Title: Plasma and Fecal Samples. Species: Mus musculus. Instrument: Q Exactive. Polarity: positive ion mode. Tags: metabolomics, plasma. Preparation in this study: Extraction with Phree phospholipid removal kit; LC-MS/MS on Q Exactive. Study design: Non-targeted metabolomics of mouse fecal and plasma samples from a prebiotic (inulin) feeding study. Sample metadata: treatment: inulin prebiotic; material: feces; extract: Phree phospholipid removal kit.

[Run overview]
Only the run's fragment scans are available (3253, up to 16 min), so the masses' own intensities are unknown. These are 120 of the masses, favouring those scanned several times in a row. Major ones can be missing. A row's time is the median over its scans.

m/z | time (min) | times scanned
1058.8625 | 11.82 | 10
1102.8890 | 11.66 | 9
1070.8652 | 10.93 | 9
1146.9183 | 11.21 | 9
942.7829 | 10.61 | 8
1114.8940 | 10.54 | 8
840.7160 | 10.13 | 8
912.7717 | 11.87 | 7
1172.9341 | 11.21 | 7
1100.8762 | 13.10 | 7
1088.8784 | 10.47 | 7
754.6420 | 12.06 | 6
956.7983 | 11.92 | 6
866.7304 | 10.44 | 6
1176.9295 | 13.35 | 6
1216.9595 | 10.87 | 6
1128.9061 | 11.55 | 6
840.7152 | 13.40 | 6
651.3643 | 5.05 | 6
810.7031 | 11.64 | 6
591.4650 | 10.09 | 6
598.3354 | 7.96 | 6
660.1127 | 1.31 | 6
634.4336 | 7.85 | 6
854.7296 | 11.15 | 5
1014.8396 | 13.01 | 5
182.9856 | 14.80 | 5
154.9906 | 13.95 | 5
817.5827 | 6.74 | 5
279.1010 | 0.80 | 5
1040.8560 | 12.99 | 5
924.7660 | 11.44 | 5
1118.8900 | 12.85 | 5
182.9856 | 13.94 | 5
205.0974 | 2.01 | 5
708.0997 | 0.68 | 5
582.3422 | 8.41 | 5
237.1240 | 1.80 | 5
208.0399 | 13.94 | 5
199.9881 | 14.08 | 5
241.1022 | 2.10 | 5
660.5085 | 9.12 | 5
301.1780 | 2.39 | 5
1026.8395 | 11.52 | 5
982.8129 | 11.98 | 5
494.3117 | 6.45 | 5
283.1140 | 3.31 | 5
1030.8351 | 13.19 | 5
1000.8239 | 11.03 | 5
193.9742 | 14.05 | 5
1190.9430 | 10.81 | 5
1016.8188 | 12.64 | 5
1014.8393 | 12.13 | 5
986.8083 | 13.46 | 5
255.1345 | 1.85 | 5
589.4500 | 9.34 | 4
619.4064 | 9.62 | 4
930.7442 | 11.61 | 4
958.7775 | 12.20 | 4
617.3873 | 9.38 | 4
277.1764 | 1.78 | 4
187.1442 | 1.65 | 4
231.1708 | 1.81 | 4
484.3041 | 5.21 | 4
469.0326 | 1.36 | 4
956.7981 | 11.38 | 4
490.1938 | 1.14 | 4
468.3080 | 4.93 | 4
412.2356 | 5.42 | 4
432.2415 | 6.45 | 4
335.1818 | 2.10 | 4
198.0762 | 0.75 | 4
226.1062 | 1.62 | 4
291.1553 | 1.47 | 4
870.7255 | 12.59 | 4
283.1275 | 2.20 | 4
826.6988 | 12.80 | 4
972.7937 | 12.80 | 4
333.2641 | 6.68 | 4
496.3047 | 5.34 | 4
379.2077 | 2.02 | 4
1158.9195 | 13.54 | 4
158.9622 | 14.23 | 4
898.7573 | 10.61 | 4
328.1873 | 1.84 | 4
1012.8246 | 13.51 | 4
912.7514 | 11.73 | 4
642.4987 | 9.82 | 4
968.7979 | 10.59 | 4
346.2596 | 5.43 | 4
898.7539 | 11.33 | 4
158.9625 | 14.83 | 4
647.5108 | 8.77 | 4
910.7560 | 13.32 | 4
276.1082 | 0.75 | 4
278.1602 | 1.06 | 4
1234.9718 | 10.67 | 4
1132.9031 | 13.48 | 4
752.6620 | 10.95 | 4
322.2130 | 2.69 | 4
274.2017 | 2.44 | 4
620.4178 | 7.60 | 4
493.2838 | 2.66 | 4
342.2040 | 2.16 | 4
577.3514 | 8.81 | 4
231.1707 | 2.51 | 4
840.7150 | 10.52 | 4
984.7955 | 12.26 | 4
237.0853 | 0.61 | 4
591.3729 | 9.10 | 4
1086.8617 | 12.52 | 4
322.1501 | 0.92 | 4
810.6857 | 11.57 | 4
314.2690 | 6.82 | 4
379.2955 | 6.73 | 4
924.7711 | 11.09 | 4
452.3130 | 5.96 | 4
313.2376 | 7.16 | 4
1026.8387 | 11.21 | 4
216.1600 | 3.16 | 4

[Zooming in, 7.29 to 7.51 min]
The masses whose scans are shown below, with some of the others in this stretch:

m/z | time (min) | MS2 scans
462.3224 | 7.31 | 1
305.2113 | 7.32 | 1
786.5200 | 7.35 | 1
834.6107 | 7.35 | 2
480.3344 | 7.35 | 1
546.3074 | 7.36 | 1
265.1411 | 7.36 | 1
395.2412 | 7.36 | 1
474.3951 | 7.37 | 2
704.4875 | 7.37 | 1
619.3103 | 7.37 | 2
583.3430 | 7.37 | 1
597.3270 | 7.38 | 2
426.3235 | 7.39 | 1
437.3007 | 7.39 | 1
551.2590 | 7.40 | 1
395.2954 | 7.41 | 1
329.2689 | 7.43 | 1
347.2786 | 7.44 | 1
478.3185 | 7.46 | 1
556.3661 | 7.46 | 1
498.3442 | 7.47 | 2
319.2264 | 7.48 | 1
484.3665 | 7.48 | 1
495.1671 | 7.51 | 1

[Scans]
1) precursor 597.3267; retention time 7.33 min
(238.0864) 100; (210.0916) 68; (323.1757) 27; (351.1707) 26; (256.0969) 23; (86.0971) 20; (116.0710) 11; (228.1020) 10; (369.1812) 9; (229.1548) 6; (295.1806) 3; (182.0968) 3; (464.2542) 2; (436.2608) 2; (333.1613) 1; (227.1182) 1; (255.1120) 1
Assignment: Low-mass fragments fit 116.0710 C5H10NO2+, 86.0971 C5H12N+. Often a marker: 86.0971 (leucine or isoleucine immonium); isomers are possible.

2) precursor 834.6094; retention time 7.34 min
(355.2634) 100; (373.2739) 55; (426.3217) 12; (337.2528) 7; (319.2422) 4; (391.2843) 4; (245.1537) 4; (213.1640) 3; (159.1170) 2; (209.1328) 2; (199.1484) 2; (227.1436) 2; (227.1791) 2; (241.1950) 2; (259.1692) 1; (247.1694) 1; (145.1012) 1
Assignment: The ion is C48H84NO10+.
Annotated peaks: 319.2422 C24H31+; 337.2528 C24H33O+; 355.2634 C24H35O2+; 373.2739 C24H37O3+; 426.3217 C24H44NO5+

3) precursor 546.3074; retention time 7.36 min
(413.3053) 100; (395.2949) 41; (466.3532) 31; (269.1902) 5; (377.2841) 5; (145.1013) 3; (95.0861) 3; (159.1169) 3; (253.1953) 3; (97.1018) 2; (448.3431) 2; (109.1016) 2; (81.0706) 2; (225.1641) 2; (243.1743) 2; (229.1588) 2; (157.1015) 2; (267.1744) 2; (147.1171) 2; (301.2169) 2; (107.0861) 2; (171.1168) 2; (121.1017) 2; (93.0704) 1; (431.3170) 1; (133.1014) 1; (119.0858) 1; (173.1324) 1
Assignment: The ion is C27H48NO8S+.

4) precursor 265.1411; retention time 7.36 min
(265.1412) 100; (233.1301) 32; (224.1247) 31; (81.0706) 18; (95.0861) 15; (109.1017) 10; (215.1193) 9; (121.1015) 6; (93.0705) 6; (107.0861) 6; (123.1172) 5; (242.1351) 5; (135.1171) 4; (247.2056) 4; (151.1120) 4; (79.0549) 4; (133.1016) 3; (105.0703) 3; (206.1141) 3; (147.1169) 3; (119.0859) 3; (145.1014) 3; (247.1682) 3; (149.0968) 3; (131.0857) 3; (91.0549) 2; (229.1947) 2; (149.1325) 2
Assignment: Best ion formula, uncertain: C13H22NaO4+.

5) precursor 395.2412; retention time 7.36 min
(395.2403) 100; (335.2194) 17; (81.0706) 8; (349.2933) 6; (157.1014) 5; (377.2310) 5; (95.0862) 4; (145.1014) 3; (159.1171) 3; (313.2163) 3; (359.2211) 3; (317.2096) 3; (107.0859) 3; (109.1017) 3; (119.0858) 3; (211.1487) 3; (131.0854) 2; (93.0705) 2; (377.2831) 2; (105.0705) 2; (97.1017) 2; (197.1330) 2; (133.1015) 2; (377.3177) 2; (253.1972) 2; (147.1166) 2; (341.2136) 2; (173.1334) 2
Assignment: Likely formula C20H36O6 ([M+Na]+, ion C20H36NaO6+).
Annotated peaks: 81.0706 C6H9+; 93.0705 C7H9+; 95.0862 C7H11+; 97.1017 C7H13+; 105.0705 C8H9+; 107.0859 C8H11+; 109.1017 C8H13+; 119.0858 C9H11+; 131.0854 C10H11+; 133.1015 C10H13+; 145.1014 C11H13+; 147.1166 C11H15+; 157.1014 C12H13+; 159.1171 C12H15+; 173.1334 C13H17+; 197.1330 C15H17+; 211.1487 C16H19+; 317.2096 C18H30NaO3+ loss of C2H6O3; 335.2194 C18H32NaO4+ loss of C2H4O2; 377.2310 C20H34NaO5+ loss of H2O; 395.2403 precursor

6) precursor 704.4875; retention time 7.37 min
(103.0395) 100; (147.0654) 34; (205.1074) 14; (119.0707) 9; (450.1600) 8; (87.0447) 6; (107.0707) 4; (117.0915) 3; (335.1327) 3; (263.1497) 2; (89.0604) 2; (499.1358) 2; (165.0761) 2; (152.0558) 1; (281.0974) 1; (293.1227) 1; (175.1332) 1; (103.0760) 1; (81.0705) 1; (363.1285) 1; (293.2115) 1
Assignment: Ranked ion formulas (unconfirmed): C37H71NO9P+ 0.65; C44H66NO6+ 0.17. If right, neutral C37H70NO9P, [M+H]+. Assuming C37H71NO9P+: peaks explained: 205.1074 C9H17O5+, 147.0654 C6H11O4+, 119.0707 C5H11O3+, 103.0395 C4H7O3+, 87.0447 C4H7O2+.

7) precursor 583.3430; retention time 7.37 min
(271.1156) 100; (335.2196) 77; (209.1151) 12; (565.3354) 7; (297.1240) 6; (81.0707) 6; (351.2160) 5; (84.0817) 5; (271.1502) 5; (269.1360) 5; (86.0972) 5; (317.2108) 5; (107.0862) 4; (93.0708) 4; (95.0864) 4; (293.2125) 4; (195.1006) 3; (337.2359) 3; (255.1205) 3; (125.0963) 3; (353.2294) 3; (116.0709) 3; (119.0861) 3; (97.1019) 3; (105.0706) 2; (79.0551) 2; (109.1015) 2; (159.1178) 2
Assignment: Low-mass fragments fit 84.0817 C5H10N+, 81.0707 C6H9+.

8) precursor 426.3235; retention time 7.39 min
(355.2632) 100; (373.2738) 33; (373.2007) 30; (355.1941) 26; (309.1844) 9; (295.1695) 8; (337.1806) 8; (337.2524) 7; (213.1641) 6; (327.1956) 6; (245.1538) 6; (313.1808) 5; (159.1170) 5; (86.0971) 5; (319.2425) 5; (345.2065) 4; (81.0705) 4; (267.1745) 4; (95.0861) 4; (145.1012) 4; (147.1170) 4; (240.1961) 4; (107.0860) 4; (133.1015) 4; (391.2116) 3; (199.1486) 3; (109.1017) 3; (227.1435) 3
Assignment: [M+NH4]+ of C24H40O5: cholic acid, CC(CCC(=O)O)C1CCC2C3C(O)CC4CC(O)CCC4(C)C3CC(O)C12C, or an isomer much like it.
Annotated peaks: 81.0705 C6H9+; 95.0861 C7H11+; 145.1012 C11H13+; 159.1170 C12H15+; 213.1641 C16H21+; 337.2524 C24H33O+; 355.2632 C24H35O2+; 373.2738 C24H37O3+ loss of 2 H2O + NH3

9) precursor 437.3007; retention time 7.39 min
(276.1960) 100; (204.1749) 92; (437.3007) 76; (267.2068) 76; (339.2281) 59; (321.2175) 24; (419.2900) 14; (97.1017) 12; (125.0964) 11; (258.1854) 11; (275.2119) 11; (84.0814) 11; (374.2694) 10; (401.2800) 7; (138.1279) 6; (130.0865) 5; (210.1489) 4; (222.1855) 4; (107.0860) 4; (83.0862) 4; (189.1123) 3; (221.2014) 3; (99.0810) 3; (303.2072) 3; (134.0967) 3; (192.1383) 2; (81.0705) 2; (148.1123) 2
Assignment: Best ion formula, uncertain: C24H41N2O5+.
Annotated peaks: 84.0814 C5H10N+; 97.1017 C7H13+; 125.0964 C8H13O+; 130.0865 C6H12NO2+; 138.1279 C9H16N+; 204.1749 C14H22N+; 210.1489 C12H20NO2+; 258.1854 C17H24NO+; 267.2068 C15H27N2O2+; 275.2119 C17H27N2O+; 276.1960 C17H26NO2+; 321.2175 C18H29N2O3+; 339.2281 C18H31N2O4+ loss of C6H10O; 374.2694 C23H36NO3+ loss of CH5NO2; 401.2800 C24H37N2O3+ loss of 2 H2O; 419.2900 C24H39N2O4+ loss of H2O; 437.3007 precursor

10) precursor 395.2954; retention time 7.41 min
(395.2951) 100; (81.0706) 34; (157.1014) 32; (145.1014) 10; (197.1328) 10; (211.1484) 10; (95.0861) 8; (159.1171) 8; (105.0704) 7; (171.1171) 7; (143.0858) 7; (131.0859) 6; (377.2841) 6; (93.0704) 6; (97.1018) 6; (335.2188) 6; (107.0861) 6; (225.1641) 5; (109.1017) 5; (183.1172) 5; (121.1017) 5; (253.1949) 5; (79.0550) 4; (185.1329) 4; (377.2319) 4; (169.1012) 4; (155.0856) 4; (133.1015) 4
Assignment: The ion is C27H39O2+. Likely class: Steroids and steroid derivatives.
Annotated peaks: 79.0550 C6H7+; 81.0706 C6H9+; 93.0704 C7H9+; 95.0861 C7H11+; 97.1018 C7H13+; 105.0704 C8H9+; 107.0861 C8H11+; 109.1017 C8H13+; 131.0859 C10H11+; 133.1015 C10H13+; 143.0858 C11H11+; 145.1014 C11H13+; 155.0856 C12H11+; 157.1014 C12H13+; 159.1171 C12H15+; 169.1012 C13H13+; 171.1171 C13H15+; 183.1172 C14H15+; 185.1329 C14H17+; 197.1328 C15H17+; 211.1484 C16H19+; 225.1641 C17H21+; 253.1949 C19H25+; 377.2841 C27H37O+ loss of H2O; 395.2951 precursor

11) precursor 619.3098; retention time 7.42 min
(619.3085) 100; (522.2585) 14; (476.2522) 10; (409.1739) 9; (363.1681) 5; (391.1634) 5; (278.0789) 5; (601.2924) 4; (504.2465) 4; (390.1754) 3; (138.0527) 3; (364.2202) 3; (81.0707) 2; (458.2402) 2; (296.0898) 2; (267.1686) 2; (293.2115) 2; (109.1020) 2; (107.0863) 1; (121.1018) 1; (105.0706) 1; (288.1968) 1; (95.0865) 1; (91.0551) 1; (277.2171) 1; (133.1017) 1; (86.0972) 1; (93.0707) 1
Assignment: Low-mass fragments fit 133.1017 C10H13+, 109.1020 C8H13+, 107.0863 C8H11+, 105.0706 C8H9+, 95.0865 C7H11+, 93.0707 C7H9+, 91.0551 C7H7+, 86.0972 C5H12N+, 81.0707 C6H9+.

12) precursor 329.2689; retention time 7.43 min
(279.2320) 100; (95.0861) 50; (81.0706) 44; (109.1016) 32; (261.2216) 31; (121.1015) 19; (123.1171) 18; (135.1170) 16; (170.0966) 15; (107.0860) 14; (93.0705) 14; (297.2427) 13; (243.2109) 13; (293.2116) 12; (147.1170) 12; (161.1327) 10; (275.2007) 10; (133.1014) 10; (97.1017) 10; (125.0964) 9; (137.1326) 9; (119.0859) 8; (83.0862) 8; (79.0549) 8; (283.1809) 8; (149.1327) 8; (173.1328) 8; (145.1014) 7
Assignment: Likely formula C19H36O4 ([M+H]+, ion C19H37O4+).
Annotated peaks: 79.0549 C6H7+; 81.0706 C6H9+; 83.0862 C6H11+; 93.0705 C7H9+; 95.0861 C7H11+; 97.1017 C7H13+; 107.0860 C8H11+; 109.1016 C8H13+; 119.0859 C9H11+; 123.1171 C9H15+; 125.0964 C8H13O+; 133.1014 C10H13+; 135.1170 C10H15+; 137.1326 C10H17+; 145.1014 C11H13+; 147.1170 C11H15+; 149.1327 C11H17+; 161.1327 C12H17+; 173.1328 C13H17+; 243.2109 C18H27+; 261.2216 C18H29O+; 279.2320 C18H31O2+; 297.2427 C18H33O3+ loss of CH4O

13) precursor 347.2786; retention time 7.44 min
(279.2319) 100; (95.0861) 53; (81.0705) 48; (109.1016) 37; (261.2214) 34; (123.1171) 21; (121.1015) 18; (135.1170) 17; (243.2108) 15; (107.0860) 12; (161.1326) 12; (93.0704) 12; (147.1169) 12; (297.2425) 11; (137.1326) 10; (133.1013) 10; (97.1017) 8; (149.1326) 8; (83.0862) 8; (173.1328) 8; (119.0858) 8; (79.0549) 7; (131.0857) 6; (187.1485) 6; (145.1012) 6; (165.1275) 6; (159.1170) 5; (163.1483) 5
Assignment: Likely formula C19H38O5 ([M+H]+, ion C19H39O5+). Likely class: Fatty Acyls.
Annotated peaks: 79.0549 C6H7+; 81.0705 C6H9+; 83.0862 C6H11+; 93.0704 C7H9+; 95.0861 C7H11+; 97.1017 C7H13+; 107.0860 C8H11+; 109.1016 C8H13+; 119.0858 C9H11+; 123.1171 C9H15+; 131.0857 C10H11+; 133.1013 C10H13+; 135.1170 C10H15+; 137.1326 C10H17+; 145.1012 C11H13+; 147.1169 C11H15+; 149.1326 C11H17+; 159.1170 C12H15+; 161.1326 C12H17+; 163.1483 C12H19+; 165.1275 C11H17O+; 173.1328 C13H17+; 187.1485 C14H19+; 243.2108 C18H27+; 261.2214 C18H29O+; 279.2319 C18H31O2+; 297.2425 C18H33O3+
Candidates for C19H38O5 [M+H]+, with the chance of each: methyl 9,10,18-trihydroxyoctadecanoate, COC(=O)CCCCCCCC(O)C(O)CCCCCCCCO (0.04); 9,18-dihydroxy-10-methoxyoctadecanoic acid, COC(CCCCCCCCO)C(O)CCCCCCCC(=O)O (0.04); 10,18-dihydroxy-9-methoxyoctadecanoic acid, COC(CCCCCCCC(=O)O)C(O)CCCCCCCCO (0.04); none of these (0.88)

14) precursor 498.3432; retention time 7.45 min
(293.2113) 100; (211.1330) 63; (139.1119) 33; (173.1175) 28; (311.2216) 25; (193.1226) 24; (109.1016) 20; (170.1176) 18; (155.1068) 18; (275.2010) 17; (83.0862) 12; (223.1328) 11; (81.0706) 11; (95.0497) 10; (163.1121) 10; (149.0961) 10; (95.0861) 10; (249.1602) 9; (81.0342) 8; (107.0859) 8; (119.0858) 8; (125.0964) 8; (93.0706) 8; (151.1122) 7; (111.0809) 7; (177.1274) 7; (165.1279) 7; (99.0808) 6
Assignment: The ion is C27H48NO7+.
Annotated peaks: 81.0342 C5H5O+; 81.0706 C6H9+; 83.0862 C6H11+; 93.0706 C7H9+; 95.0497 C6H7O+; 95.0861 C7H11+; 99.0808 C6H11O+; 107.0859 C8H11+; 109.1016 C8H13+; 111.0809 C7H11O+; 119.0858 C9H11+; 125.0964 C8H13O+; 139.1119 C9H15O+; 149.0961 C10H13O+; 151.1122 C10H15O+; 155.1068 C9H15O2+; 163.1121 C11H15O+; 165.1279 C11H17O+; 170.1176 C9H16NO2+; 173.1175 C9H17O3+; 177.1274 C12H17O+; 193.1226 C12H17O2+; 211.1330 C12H19O3+; 223.1328 C13H19O3+; 275.2010 C18H27O2+; 293.2113 C18H29O3+; 311.2216 C18H31O4+

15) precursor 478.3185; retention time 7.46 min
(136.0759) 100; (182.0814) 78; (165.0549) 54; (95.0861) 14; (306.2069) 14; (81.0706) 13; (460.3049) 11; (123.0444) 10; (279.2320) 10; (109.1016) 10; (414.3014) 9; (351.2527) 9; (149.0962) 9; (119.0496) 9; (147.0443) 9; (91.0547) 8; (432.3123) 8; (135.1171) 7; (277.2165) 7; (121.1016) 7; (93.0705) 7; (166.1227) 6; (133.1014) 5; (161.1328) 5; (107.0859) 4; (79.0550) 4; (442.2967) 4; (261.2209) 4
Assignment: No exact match. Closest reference: 3-hydroxytetradecanoyl tyrosine, CCCCCCCCCCCC(O)CC(=O)NC(Cc1ccc(O)cc1)C(=O)O ([M+H]+ 408.2744), shifted by +70.0419 (+C4H6O). (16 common, 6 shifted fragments) That gives C27H43NO6 ([M+H]+). The scaffold is a hypothesis.
Annotated peaks: 79.0550 C6H7+; 81.0706 C6H9+; 91.0547 C7H7+; 93.0705 C7H9+; 95.0861 C7H11+; 107.0859 C8H11+; 109.1016 C8H13+; 119.0496 C8H7O+; 123.0444 C7H7O2+; 135.1171 C10H15+; 136.0759 C8H10NO+; 147.0443 C9H7O2+; 149.0962 C10H13O+; 165.0549 C9H9O3+; 182.0814 C9H12NO3+; 261.2209 C18H29O+; 279.2320 C18H31O2+; 414.3014 C26H40NO3+ loss of CH2O2 + H2O; 432.3123 C26H42NO4+ loss of CH2O2; 460.3049 C27H42NO5+ loss of H2O

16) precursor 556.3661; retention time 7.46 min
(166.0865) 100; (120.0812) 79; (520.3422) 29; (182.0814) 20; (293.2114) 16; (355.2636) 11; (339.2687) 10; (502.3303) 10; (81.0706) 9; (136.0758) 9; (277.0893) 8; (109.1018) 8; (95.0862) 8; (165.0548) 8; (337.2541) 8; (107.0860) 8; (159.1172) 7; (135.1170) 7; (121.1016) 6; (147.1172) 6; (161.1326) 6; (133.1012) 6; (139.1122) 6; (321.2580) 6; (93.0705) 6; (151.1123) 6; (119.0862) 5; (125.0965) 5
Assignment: Likely formula C33H49NO6 ([M+H]+, ion C33H50NO6+).
Annotated peaks: 81.0706 C6H9+; 93.0705 C7H9+; 95.0862 C7H11+; 107.0860 C8H11+; 109.1018 C8H13+; 119.0862 C9H11+; 120.0812 C8H10N+; 125.0965 C8H13O+; 133.1012 C10H13+; 135.1170 C10H15+; 136.0758 C8H10NO+; 139.1122 C9H15O+; 147.1172 C11H15+; 151.1123 C10H15O+; 159.1172 C12H15+; 161.1326 C12H17+; 165.0548 C9H9O3+; 166.0865 C9H12NO2+; 182.0814 C9H12NO3+; 293.2114 C18H29O3+; 321.2580 C24H33+; 337.2541 C24H33O+; 339.2687 C24H35O+; 355.2636 C24H35O2+; 520.3422 C33H46NO4+ loss of 2 H2O
Candidates for C33H49NO6 [M+H]+, with the chance of each: Tyr-HDCA, CC(CCC(=O)NC(Cc1ccc(O)cc1)C(=O)O)C1CCC2C3CC(O)C4CC(O)CCC4(C)C3CCC12C (in silico) (0.18); Tyr-DCA, CC(CCC(=O)NC(Cc1ccc(O)cc1)C(=O)O)C1CCC2C3CCC4CC(O)CCC4(C)C3CC(O)C12C (0.03); none of these (0.79)

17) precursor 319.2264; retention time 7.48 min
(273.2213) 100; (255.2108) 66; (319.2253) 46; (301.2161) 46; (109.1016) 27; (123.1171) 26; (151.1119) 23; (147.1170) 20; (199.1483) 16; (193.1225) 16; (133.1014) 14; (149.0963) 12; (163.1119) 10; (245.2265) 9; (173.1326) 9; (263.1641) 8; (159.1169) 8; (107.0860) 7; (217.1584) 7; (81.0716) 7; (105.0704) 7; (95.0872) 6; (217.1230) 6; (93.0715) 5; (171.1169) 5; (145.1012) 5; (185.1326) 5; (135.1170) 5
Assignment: The ion is C20H31O3+. Likely class: Prenol lipids.
Annotated peaks: 105.0704 C8H9+; 107.0860 C8H11+; 109.1016 C8H13+; 123.1171 C9H15+; 133.1014 C10H13+; 135.1170 C10H15+; 145.1012 C11H13+; 147.1170 C11H15+; 149.0963 C10H13O+; 151.1119 C10H15O+; 159.1169 C12H15+; 163.1119 C11H15O+; 171.1169 C13H15+; 173.1326 C13H17+; 185.1326 C14H17+; 193.1225 C12H17O2+; 199.1483 C15H19+; 217.1230 C14H17O2+; 217.1584 C15H21O+; 245.2265 C18H29+ loss of C2H2O3; 255.2108 C19H27+ loss of CH2O2 + H2O; 263.1641 C16H23O3+ loss of C4H8; 273.2213 C19H29O+ loss of CH2O2; 301.2161 C20H29O2+ loss of H2O; 319.2253 precursor

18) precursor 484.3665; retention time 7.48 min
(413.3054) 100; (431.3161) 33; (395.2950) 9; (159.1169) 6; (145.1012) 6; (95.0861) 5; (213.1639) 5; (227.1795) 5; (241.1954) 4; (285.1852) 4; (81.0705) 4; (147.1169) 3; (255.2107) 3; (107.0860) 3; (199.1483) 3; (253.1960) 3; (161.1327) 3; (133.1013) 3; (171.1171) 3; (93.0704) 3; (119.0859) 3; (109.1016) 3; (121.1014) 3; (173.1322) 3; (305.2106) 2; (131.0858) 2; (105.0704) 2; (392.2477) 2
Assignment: Likely formula C27H46O6 ([M+NH4]+, ion C27H50NO6+). Likely class: Steroids and steroid derivatives.
Annotated peaks: 95.0861 C7H11+; 145.1012 C11H13+; 159.1169 C12H15+; 213.1639 C16H21+; 227.1795 C17H23+; 241.1954 C18H25+; 395.2950 C27H39O2+; 413.3054 C27H41O3+; 431.3161 C27H43O4+ loss of 2 H2O + NH3
Candidates for C27H46O6 [M+NH4]+, with the chance of each: CC(CCC(O)C(C)C(=O)O)C1CCC2C3C(O)CC4CC(O)CCC4(C)C3CC(O)C12C (0.09); CC(CCCC(CO)C(=O)O)C1CCC2C3C(O)CC4CC(O)CCC4(C)C3CC(O)C12C (0.08); CC(CCCC(C)C1CCC2C3C(O)CC4CC(O)CC(O)C4(C)C3CC(O)C12C)C(=O)O (0.03); none of these (0.80)

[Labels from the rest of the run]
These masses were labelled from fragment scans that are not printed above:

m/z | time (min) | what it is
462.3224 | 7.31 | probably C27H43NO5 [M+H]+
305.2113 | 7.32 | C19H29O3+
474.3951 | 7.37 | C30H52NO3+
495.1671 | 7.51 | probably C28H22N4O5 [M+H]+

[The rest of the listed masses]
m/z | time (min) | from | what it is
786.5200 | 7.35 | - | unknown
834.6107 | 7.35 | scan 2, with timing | probably [2M+NH4]+ of the molecule that gives 426.3235 (cholic acid or an isomer)
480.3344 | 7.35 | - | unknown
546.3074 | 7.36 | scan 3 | probably C27H48NO8S+
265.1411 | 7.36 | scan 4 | tentatively C13H22NaO4+
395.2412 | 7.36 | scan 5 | probably C20H36O6 [M+Na]+
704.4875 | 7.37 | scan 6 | unknown
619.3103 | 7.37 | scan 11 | unknown
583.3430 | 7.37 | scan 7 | unknown
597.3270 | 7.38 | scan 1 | unknown
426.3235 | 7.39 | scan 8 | cholic acid or an isomer, C24H40O5 [M+NH4]+
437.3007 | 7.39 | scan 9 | tentatively C24H41N2O5+
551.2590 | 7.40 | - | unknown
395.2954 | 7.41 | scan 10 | C27H39O2+
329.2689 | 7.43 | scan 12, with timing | probably [M+H-H2O]+ of the molecule that gives 347.2786 (C19H38O5)
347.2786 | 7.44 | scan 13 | probably C19H38O5 [M+H]+
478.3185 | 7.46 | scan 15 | probably C27H43NO6 [M+H]+
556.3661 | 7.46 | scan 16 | probably C33H49NO6 [M+H]+
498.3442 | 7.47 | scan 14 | C27H48NO7+
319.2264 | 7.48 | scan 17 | C20H31O3+
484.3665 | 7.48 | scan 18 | probably C27H46O6 [M+NH4]+

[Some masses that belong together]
- At 7.39 min, 2 masses probably come from one molecule, cholic acid or an isomer (C24H40O5): 426.3235 [M+NH4]+ and 834.6107 [2M+NH4]+.
- At 7.44 min, 2 masses probably come from one molecule, C19H38O5: 347.2786 [M+H]+ and 329.2689 [M+H-H2O]+.